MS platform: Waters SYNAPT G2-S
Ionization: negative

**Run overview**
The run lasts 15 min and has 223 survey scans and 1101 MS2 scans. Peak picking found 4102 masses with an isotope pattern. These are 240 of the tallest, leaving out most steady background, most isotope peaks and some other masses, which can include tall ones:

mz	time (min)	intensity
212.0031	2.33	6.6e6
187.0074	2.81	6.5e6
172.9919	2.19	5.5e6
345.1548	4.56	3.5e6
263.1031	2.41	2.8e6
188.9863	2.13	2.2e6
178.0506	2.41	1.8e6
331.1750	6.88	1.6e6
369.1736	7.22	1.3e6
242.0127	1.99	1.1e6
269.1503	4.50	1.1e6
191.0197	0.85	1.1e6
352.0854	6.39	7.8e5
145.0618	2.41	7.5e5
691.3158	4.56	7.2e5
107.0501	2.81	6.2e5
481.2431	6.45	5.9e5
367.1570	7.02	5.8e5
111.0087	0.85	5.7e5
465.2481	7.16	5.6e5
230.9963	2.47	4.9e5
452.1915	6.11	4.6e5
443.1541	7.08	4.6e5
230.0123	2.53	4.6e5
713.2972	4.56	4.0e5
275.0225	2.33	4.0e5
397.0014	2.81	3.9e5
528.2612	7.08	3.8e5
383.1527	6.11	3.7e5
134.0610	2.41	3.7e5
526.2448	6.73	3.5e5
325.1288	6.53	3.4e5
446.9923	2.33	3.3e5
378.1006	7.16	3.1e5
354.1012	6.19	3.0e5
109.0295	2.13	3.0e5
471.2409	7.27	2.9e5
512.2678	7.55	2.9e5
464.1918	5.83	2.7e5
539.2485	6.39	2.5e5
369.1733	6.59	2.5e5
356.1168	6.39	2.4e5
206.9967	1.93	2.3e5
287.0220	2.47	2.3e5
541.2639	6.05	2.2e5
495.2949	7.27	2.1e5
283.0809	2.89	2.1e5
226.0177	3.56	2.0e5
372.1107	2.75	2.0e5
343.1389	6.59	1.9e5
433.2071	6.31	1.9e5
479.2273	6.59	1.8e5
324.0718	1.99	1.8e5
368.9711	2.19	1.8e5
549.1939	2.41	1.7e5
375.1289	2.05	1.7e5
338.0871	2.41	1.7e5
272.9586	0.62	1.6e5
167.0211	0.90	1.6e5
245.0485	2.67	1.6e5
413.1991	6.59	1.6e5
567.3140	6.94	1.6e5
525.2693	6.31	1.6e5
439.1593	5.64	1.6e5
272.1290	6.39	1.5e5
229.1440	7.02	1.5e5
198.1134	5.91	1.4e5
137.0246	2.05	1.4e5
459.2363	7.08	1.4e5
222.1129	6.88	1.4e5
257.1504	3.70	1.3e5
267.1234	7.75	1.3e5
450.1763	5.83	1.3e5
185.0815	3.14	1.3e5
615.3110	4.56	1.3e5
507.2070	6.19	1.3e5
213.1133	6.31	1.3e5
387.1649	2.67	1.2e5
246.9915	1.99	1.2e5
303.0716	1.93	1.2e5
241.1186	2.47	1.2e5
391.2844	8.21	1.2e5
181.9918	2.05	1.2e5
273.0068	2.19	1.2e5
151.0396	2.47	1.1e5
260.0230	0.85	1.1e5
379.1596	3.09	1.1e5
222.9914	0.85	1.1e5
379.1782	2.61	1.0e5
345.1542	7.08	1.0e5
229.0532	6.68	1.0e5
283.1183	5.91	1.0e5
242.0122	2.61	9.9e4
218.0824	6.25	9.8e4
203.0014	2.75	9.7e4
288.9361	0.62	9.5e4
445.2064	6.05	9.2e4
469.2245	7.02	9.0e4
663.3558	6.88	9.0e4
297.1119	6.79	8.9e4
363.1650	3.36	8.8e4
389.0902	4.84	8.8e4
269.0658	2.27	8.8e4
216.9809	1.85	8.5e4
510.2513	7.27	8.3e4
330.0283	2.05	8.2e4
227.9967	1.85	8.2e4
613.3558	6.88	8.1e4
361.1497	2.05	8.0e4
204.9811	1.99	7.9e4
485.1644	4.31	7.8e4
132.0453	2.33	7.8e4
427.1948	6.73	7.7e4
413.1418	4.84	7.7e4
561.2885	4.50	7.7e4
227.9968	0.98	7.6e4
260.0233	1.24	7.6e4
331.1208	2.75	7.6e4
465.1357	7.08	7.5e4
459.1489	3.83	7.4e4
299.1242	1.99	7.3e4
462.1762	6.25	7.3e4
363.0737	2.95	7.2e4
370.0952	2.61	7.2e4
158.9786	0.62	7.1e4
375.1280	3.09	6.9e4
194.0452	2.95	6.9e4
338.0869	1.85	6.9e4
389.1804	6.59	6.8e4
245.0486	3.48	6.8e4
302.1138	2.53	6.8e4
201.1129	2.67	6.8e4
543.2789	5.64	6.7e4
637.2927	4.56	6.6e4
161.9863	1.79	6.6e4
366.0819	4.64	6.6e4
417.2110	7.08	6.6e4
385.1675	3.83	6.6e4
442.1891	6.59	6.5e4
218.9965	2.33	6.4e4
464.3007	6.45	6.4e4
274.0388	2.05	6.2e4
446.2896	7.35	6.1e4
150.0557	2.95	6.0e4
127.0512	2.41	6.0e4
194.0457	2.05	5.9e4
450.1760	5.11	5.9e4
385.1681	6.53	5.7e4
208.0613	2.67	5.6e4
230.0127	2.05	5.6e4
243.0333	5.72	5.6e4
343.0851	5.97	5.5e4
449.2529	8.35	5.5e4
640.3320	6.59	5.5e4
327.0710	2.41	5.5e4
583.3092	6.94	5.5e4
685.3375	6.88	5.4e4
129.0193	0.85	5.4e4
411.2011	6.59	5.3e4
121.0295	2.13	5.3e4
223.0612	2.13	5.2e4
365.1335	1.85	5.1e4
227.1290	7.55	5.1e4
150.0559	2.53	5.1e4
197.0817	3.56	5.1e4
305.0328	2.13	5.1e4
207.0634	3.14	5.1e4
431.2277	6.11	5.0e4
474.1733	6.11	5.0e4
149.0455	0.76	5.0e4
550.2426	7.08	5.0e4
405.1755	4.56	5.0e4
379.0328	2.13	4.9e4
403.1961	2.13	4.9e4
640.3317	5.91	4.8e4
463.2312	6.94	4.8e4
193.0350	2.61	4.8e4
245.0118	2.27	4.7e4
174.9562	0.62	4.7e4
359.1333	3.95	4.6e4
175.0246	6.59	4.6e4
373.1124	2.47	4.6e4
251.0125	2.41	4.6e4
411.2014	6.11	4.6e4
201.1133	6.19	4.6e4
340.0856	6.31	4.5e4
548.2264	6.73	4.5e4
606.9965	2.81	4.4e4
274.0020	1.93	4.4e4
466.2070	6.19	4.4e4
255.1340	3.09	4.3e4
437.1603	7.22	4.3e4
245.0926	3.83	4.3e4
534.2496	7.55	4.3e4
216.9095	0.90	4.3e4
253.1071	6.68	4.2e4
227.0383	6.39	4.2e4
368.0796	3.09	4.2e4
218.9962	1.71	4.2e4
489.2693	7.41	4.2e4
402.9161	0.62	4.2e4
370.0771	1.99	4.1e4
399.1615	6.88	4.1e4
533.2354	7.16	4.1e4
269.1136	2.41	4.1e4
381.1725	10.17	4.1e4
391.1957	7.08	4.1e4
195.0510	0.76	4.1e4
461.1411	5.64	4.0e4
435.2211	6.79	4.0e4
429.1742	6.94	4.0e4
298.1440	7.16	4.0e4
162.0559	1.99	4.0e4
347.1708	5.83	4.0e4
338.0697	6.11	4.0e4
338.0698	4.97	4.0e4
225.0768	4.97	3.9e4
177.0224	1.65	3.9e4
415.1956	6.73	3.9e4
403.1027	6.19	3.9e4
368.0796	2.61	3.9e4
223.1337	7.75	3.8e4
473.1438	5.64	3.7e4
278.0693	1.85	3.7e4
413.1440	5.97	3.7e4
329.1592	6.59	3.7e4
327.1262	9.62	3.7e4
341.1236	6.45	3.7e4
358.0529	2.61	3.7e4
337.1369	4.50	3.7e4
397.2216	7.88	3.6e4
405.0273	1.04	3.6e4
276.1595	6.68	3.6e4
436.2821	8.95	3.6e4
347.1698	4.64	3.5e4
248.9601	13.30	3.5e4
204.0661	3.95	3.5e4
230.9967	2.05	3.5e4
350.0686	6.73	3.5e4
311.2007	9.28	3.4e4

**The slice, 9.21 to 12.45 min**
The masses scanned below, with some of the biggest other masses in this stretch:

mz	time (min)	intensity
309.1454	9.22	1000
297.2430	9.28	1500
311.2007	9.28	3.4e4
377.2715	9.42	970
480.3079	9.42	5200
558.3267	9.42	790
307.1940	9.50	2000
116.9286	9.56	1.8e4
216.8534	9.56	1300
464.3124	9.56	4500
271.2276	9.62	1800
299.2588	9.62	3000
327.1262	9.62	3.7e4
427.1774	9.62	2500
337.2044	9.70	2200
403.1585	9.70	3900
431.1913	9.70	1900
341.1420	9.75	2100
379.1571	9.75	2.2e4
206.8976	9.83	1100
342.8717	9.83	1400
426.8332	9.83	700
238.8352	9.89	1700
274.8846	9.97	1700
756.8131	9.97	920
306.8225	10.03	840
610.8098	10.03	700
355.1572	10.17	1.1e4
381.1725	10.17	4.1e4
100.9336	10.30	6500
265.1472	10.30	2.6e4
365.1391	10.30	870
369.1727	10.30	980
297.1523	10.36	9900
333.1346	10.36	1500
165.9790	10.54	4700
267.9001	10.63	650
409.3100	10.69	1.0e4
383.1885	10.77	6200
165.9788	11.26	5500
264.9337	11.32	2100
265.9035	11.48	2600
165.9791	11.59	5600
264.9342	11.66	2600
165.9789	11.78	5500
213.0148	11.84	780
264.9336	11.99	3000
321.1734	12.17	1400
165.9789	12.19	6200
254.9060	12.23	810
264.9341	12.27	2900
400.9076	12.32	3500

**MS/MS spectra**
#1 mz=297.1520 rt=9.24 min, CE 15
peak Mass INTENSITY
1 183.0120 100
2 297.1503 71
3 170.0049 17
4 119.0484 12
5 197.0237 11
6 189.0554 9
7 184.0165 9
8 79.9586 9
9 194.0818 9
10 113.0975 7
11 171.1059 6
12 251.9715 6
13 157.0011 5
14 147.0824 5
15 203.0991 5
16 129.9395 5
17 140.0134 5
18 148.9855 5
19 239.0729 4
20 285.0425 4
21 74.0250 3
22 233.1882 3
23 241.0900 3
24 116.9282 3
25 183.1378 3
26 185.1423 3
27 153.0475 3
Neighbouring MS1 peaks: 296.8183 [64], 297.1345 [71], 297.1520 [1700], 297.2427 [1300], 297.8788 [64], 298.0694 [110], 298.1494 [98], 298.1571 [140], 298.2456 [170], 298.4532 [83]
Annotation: C16H25O3S-; most likely C16H26O3S as [M-H]-. No structure assigned. Confidence 0.97.
Peaks: 113.0975: C7H13O-; 147.0824: C10H11O-; 183.0120: C8H7O3S-; 239.0729: C12H15O3S-; 297.1503: C16H25O3S- precursor
Ranked candidates for C16H26O3S [M-H]-: 4-decylbenzenesulfonic acid, CCCCCCCCCCc1ccc(S(=O)(=O)O)cc1 0.13; 4-decan-3-ylbenzenesulfonic acid, CCCCCCCC(CC)c1ccc(S(=O)(=O)O)cc1 0.09; none of these 0.78

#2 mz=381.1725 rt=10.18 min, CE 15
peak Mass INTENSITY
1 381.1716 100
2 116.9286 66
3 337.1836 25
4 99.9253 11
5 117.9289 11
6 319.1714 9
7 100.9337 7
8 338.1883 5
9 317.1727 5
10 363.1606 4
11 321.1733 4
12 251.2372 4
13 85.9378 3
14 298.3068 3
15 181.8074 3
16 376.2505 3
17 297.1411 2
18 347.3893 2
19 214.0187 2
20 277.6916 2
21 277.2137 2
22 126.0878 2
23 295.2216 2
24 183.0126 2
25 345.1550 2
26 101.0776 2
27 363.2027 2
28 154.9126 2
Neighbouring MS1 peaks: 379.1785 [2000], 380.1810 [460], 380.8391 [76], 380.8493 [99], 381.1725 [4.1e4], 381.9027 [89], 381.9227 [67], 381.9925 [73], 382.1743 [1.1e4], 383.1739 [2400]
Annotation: Likely chromium adduct ion: CrC18H33O5-. Confidence 0.50.

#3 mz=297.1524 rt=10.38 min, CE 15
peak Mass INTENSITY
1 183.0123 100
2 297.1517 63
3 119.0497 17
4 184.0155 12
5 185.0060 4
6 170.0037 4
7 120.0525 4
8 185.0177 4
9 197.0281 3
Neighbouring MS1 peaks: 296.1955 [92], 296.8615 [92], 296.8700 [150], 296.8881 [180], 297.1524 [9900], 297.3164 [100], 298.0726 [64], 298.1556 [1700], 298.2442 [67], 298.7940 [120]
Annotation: C16H25O3S-; most likely C16H26O3S as [M-H]-. No structure assigned. Confidence 0.97.
Peaks: 119.0497: C8H7O-; 183.0123: C8H7O3S-; 297.1517: C16H25O3S- precursor
Ranked candidates for C16H26O3S [M-H]-: 4-decan-3-ylbenzenesulfonic acid, CCCCCCCC(CC)c1ccc(S(=O)(=O)O)cc1 0.18; 4-decan-2-ylbenzenesulfonic acid, CCCCCCCCC(C)c1ccc(S(=O)(=O)O)cc1 0.07; 4-decylbenzenesulfonic acid, CCCCCCCCCCc1ccc(S(=O)(=O)O)cc1 0.05; 4-decan-5-ylbenzenesulfonic acid, CCCCCC(CCCC)c1ccc(S(=O)(=O)O)cc1 0.04; C10-LAS, CCCCCCC(CCC)c1ccc(S(=O)(=O)O)cc1 0.04; none of these 0.62

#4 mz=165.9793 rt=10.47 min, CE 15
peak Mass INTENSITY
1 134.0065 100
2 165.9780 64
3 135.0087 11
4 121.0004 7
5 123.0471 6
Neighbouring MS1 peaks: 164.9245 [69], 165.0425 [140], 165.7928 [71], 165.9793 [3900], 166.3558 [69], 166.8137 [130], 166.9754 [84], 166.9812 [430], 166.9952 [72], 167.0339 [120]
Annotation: C7H4NS2-; most likely C7H5NS2 as [M-H]-. No structure assigned. Confidence 0.98.
Peaks: 134.0065: C7H4NS-; 165.9780: C7H4NS2- precursor
Ranked candidates for C7H5NS2 [M-H]-: 2-Mercaptobenzothiazole, Sc1nc2ccccc2s1 0.32; none of these 0.68

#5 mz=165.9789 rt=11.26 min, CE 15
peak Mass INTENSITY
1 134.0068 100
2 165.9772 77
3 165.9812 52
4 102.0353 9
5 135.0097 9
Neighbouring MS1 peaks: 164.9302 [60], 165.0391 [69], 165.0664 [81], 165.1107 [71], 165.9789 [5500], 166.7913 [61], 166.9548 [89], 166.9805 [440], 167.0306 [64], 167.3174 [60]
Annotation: [M-H]- of C7H5NS2; probably 2-Mercaptobenzothiazole, Sc1nc2ccccc2s1 or a near isomer. Confidence 0.75.
Peaks: 102.0353: C7H4N-; 134.0068: C7H4NS-; 165.9812: C7H4NS2- precursor
Ranked candidates for C7H5NS2 [M-H]-: 2-Mercaptobenzothiazole, Sc1nc2ccccc2s1 0.43; 1,2-benzodithiol-3-imine, N=c1ssc2ccccc12 0.06; none of these 0.51

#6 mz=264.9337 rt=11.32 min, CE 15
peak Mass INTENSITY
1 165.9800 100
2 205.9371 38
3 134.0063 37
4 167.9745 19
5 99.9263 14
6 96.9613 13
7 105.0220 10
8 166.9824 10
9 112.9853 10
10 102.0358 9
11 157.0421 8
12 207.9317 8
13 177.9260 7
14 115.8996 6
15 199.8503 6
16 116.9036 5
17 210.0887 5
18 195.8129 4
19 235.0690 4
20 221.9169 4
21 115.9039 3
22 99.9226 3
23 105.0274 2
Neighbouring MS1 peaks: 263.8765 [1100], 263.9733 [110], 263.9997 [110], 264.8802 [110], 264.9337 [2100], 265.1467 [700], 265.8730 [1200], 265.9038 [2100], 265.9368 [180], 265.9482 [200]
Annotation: Likely inorganic or metal-containing ion. Confidence 0.80.

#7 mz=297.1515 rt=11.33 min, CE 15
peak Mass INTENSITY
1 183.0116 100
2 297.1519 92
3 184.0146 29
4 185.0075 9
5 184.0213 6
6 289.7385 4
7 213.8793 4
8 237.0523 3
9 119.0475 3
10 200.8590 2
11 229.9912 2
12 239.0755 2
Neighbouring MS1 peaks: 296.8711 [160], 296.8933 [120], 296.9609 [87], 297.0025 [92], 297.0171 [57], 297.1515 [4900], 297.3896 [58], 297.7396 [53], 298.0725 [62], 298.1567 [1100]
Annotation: C16H25O3S-; most likely C16H26O3S as [M-H]-. No structure assigned. A better scan would help confirm this. Confidence 0.93.
Peaks: 183.0116: C8H7O3S-; 297.1519: C16H25O3S- precursor
Ranked candidates for C16H26O3S [M-H]-: 4-decylbenzenesulfonic acid, CCCCCCCCCCc1ccc(S(=O)(=O)O)cc1 0.29; 4-decan-3-ylbenzenesulfonic acid, CCCCCCCC(CC)c1ccc(S(=O)(=O)O)cc1 0.03; none of these 0.68

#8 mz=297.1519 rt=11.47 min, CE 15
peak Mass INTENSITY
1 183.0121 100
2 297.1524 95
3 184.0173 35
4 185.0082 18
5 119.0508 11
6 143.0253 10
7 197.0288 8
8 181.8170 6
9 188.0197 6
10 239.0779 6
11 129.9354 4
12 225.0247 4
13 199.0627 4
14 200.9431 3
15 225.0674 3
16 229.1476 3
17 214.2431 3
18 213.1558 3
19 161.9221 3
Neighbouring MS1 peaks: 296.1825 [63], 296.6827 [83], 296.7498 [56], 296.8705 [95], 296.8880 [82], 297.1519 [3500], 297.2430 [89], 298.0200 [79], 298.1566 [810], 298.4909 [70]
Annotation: C16H25O3S-; most likely C16H26O3S as [M-H]-. No structure assigned. A better scan would help confirm this. Confidence 0.93.
Peaks: 119.0508: C8H7O-; 183.0121: C8H7O3S-; 197.0288: C9H9O3S-; 297.1524: C16H25O3S- precursor
Ranked candidates for C16H26O3S [M-H]-: 4-decylbenzenesulfonic acid, CCCCCCCCCCc1ccc(S(=O)(=O)O)cc1 0.29; 4-decan-3-ylbenzenesulfonic acid, CCCCCCCC(CC)c1ccc(S(=O)(=O)O)cc1 0.03; none of these 0.68

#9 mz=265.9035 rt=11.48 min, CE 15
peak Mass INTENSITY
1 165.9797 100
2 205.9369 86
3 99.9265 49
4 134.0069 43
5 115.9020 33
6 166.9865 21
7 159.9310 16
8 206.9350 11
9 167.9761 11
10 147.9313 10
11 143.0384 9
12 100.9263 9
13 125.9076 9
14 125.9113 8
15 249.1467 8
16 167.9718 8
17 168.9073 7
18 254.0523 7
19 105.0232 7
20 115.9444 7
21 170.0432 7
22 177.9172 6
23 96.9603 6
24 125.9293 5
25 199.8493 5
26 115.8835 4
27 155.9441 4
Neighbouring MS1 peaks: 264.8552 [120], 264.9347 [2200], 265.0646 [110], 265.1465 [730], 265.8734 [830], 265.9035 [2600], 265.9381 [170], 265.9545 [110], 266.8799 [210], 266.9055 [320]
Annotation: Likely inorganic or metal-containing ion. Confidence 0.80.

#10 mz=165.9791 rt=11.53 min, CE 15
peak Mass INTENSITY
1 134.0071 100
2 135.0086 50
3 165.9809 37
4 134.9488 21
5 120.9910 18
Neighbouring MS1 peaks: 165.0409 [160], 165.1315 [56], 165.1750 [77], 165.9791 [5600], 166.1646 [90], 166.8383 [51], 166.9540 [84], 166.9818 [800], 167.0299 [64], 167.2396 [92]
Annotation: Tentatively 2-Mercaptobenzothiazole, Sc1nc2ccccc2s1 (C7H5NS2, [M-H]-). Confidence 0.64.
Peaks: 134.0071: C7H4NS-; 165.9809: C7H4NS2- precursor
Ranked candidates for C7H5NS2 [M-H]-: 2-Mercaptobenzothiazole, Sc1nc2ccccc2s1 0.64; none of these 0.36

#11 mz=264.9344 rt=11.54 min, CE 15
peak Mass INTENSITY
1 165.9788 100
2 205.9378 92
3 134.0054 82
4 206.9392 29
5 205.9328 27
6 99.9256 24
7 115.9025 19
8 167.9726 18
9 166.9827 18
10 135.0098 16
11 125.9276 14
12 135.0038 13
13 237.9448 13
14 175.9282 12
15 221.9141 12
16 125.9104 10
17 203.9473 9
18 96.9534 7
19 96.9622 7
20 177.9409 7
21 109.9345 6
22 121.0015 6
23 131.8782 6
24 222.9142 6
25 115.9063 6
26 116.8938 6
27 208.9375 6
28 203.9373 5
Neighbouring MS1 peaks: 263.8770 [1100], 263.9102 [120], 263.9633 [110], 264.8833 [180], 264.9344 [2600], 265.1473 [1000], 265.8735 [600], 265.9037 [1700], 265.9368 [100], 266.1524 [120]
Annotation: Likely inorganic or metal-containing ion. A better scan would help confirm this. Confidence 0.78.

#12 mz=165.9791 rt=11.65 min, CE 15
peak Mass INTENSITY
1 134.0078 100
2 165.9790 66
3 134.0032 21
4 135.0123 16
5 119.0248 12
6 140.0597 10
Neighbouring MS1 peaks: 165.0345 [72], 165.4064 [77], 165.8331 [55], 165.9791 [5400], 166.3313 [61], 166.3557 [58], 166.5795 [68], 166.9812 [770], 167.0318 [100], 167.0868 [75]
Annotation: [M-H]- of C7H5NS2; a weak lead is 2-Mercaptobenzothiazole, Sc1nc2ccccc2s1 or something close to it. Confidence 0.64.
Peaks: 134.0078: C7H4NS-; 165.9790: C7H4NS2- precursor
Ranked candidates for C7H5NS2 [M-H]-: 2-Mercaptobenzothiazole, Sc1nc2ccccc2s1 0.31; 1,2-benzodithiol-3-imine, N=c1ssc2ccccc12 0.07; 1H-2,1-benzothiazole-3-thione, S=c1s[nH]c2ccccc12 0.07; none of these 0.55

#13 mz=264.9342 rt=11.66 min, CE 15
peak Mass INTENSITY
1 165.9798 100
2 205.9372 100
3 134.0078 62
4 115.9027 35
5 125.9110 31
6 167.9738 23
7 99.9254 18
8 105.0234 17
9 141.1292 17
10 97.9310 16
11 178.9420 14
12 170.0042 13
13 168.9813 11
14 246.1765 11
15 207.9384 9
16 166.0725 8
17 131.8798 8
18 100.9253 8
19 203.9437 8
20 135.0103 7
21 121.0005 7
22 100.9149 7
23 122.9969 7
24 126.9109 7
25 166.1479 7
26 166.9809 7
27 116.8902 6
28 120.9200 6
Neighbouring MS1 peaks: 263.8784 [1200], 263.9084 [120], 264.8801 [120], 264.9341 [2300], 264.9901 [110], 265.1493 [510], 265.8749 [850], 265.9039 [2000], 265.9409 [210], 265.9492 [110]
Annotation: Likely inorganic or metal-containing ion. Confidence 0.80.

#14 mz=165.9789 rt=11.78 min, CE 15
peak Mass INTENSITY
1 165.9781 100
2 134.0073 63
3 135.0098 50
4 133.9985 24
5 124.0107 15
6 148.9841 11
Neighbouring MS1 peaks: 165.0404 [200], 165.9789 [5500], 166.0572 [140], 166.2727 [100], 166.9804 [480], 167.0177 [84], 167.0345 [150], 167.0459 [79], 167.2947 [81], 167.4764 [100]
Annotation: Tentatively 2-Mercaptobenzothiazole, Sc1nc2ccccc2s1 (C7H5NS2, [M-H]-).

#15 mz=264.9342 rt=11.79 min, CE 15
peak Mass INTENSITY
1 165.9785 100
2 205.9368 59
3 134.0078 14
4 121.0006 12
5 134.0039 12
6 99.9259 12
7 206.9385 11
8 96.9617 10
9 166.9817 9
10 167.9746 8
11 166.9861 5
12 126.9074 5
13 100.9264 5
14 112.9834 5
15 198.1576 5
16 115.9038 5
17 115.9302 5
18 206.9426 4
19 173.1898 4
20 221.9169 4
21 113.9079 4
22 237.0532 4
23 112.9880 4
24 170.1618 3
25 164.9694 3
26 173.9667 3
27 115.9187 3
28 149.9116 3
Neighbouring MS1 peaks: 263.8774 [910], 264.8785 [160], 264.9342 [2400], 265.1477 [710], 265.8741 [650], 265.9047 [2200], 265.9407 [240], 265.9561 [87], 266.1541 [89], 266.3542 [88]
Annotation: Likely inorganic or metal-containing ion. Confidence 0.80.

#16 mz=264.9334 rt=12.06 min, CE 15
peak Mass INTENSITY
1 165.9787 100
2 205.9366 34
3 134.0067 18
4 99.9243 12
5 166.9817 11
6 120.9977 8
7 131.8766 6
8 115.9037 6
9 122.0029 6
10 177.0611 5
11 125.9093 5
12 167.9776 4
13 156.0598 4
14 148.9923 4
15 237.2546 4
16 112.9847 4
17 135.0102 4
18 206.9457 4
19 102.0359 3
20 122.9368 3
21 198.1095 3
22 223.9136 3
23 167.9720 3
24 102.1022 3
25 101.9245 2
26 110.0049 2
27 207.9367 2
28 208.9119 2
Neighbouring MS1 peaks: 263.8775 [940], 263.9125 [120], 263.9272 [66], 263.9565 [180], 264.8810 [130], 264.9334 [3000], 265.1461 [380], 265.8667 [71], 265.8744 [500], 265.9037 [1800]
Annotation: Likely inorganic or metal-containing ion. Confidence 0.80.

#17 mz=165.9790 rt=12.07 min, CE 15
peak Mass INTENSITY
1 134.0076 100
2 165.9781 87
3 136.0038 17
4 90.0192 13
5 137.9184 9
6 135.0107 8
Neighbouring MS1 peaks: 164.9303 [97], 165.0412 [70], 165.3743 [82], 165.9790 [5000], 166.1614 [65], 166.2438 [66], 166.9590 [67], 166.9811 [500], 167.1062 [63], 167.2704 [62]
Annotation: Tentatively 2-Mercaptobenzothiazole, Sc1nc2ccccc2s1 (C7H5NS2, [M-H]-). A better scan would help confirm this. Confidence 0.64.
Peaks: 134.0076: C7H4NS-; 165.9781: C7H4NS2- precursor
Ranked candidates for C7H5NS2 [M-H]-: 2-Mercaptobenzothiazole, Sc1nc2ccccc2s1 0.64; none of these 0.36

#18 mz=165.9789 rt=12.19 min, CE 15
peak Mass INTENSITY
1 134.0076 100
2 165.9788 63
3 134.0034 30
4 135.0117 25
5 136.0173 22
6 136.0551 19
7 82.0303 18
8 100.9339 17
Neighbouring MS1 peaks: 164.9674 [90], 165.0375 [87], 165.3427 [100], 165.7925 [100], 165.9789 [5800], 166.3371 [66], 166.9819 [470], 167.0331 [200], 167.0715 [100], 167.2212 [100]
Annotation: Ranked ion formulas (unconfirmed): C7H4NS2- 0.33.

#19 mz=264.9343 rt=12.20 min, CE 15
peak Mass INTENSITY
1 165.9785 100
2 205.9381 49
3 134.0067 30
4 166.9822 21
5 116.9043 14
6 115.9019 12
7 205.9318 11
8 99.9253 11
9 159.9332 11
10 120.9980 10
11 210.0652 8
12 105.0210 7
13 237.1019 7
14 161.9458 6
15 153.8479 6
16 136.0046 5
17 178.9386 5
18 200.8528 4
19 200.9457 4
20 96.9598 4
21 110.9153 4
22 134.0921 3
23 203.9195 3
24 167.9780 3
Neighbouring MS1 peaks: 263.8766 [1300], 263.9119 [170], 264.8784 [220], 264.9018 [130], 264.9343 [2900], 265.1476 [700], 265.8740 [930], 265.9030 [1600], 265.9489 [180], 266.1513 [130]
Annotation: Likely inorganic or metal-containing ion. Confidence 0.80.

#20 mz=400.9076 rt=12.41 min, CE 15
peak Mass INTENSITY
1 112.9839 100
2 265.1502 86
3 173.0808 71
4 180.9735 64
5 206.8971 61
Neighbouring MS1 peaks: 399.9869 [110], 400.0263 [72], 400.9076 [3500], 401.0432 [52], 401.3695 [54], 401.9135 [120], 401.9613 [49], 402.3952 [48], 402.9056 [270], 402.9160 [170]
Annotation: Likely salt cluster ion: C6H6O12Na4K-. A better scan would help confirm this. Confidence 0.94.

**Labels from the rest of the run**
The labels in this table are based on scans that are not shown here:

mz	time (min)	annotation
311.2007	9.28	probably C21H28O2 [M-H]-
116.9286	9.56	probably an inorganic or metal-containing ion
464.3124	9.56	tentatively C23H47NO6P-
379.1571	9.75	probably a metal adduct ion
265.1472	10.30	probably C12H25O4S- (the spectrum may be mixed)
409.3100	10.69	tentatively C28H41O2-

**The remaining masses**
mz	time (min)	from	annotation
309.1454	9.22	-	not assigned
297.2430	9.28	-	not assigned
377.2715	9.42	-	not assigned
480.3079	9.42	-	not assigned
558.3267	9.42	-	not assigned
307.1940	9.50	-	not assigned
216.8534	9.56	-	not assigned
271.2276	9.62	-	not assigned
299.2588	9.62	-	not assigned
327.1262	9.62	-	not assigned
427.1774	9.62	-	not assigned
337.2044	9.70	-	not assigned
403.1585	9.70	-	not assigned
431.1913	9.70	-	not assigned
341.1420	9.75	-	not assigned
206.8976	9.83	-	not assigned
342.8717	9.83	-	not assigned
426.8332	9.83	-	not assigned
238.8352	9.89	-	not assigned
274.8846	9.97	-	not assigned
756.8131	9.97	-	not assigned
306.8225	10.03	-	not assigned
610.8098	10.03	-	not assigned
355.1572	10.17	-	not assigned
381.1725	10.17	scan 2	probably a chromium adduct ion
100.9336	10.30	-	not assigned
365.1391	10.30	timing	probably [M-H+HCOONa]- of the molecule that gives 297.1523 (C16H26O3S)
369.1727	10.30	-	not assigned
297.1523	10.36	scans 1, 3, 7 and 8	probably C16H26O3S [M-H]-
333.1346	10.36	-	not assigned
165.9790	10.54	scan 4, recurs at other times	probably C7H5NS2 [M-H]- (perhaps background, or a peak's tail)
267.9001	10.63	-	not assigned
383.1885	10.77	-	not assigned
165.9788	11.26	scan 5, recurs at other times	likely 2-Mercaptobenzothiazole or an isomer, C7H5NS2 [M-H]-, usually a lab contaminant (perhaps background, or a peak's tail)
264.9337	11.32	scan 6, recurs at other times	probably an inorganic or metal-containing ion (perhaps background, or a peak's tail)
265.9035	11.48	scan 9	probably an inorganic or metal-containing ion
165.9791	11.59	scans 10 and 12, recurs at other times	tentatively 2-Mercaptobenzothiazole, C7H5NS2 [M-H]-, usually a lab contaminant (perhaps background, or a peak's tail)
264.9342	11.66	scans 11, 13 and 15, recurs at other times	probably an inorganic or metal-containing ion (perhaps background, or a peak's tail)
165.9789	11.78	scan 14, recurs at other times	tentatively 2-Mercaptobenzothiazole, C7H5NS2 [M-H]-, usually a lab contaminant (perhaps background, or a peak's tail)
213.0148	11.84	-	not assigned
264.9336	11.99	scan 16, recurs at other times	probably an inorganic or metal-containing ion (perhaps background, or a peak's tail)
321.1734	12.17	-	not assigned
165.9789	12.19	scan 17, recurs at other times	tentatively 2-Mercaptobenzothiazole, C7H5NS2 [M-H]-, usually a lab contaminant (perhaps background, or a peak's tail)
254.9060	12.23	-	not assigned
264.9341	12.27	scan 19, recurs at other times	probably an inorganic or metal-containing ion (perhaps background, or a peak's tail)
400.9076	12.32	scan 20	probably a salt cluster ion

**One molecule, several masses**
- At 10.36 min, 2 masses probably come from one molecule, C16H26O3S: 297.1523 [M-H]- and 365.1391 [M-H+HCOONa]-.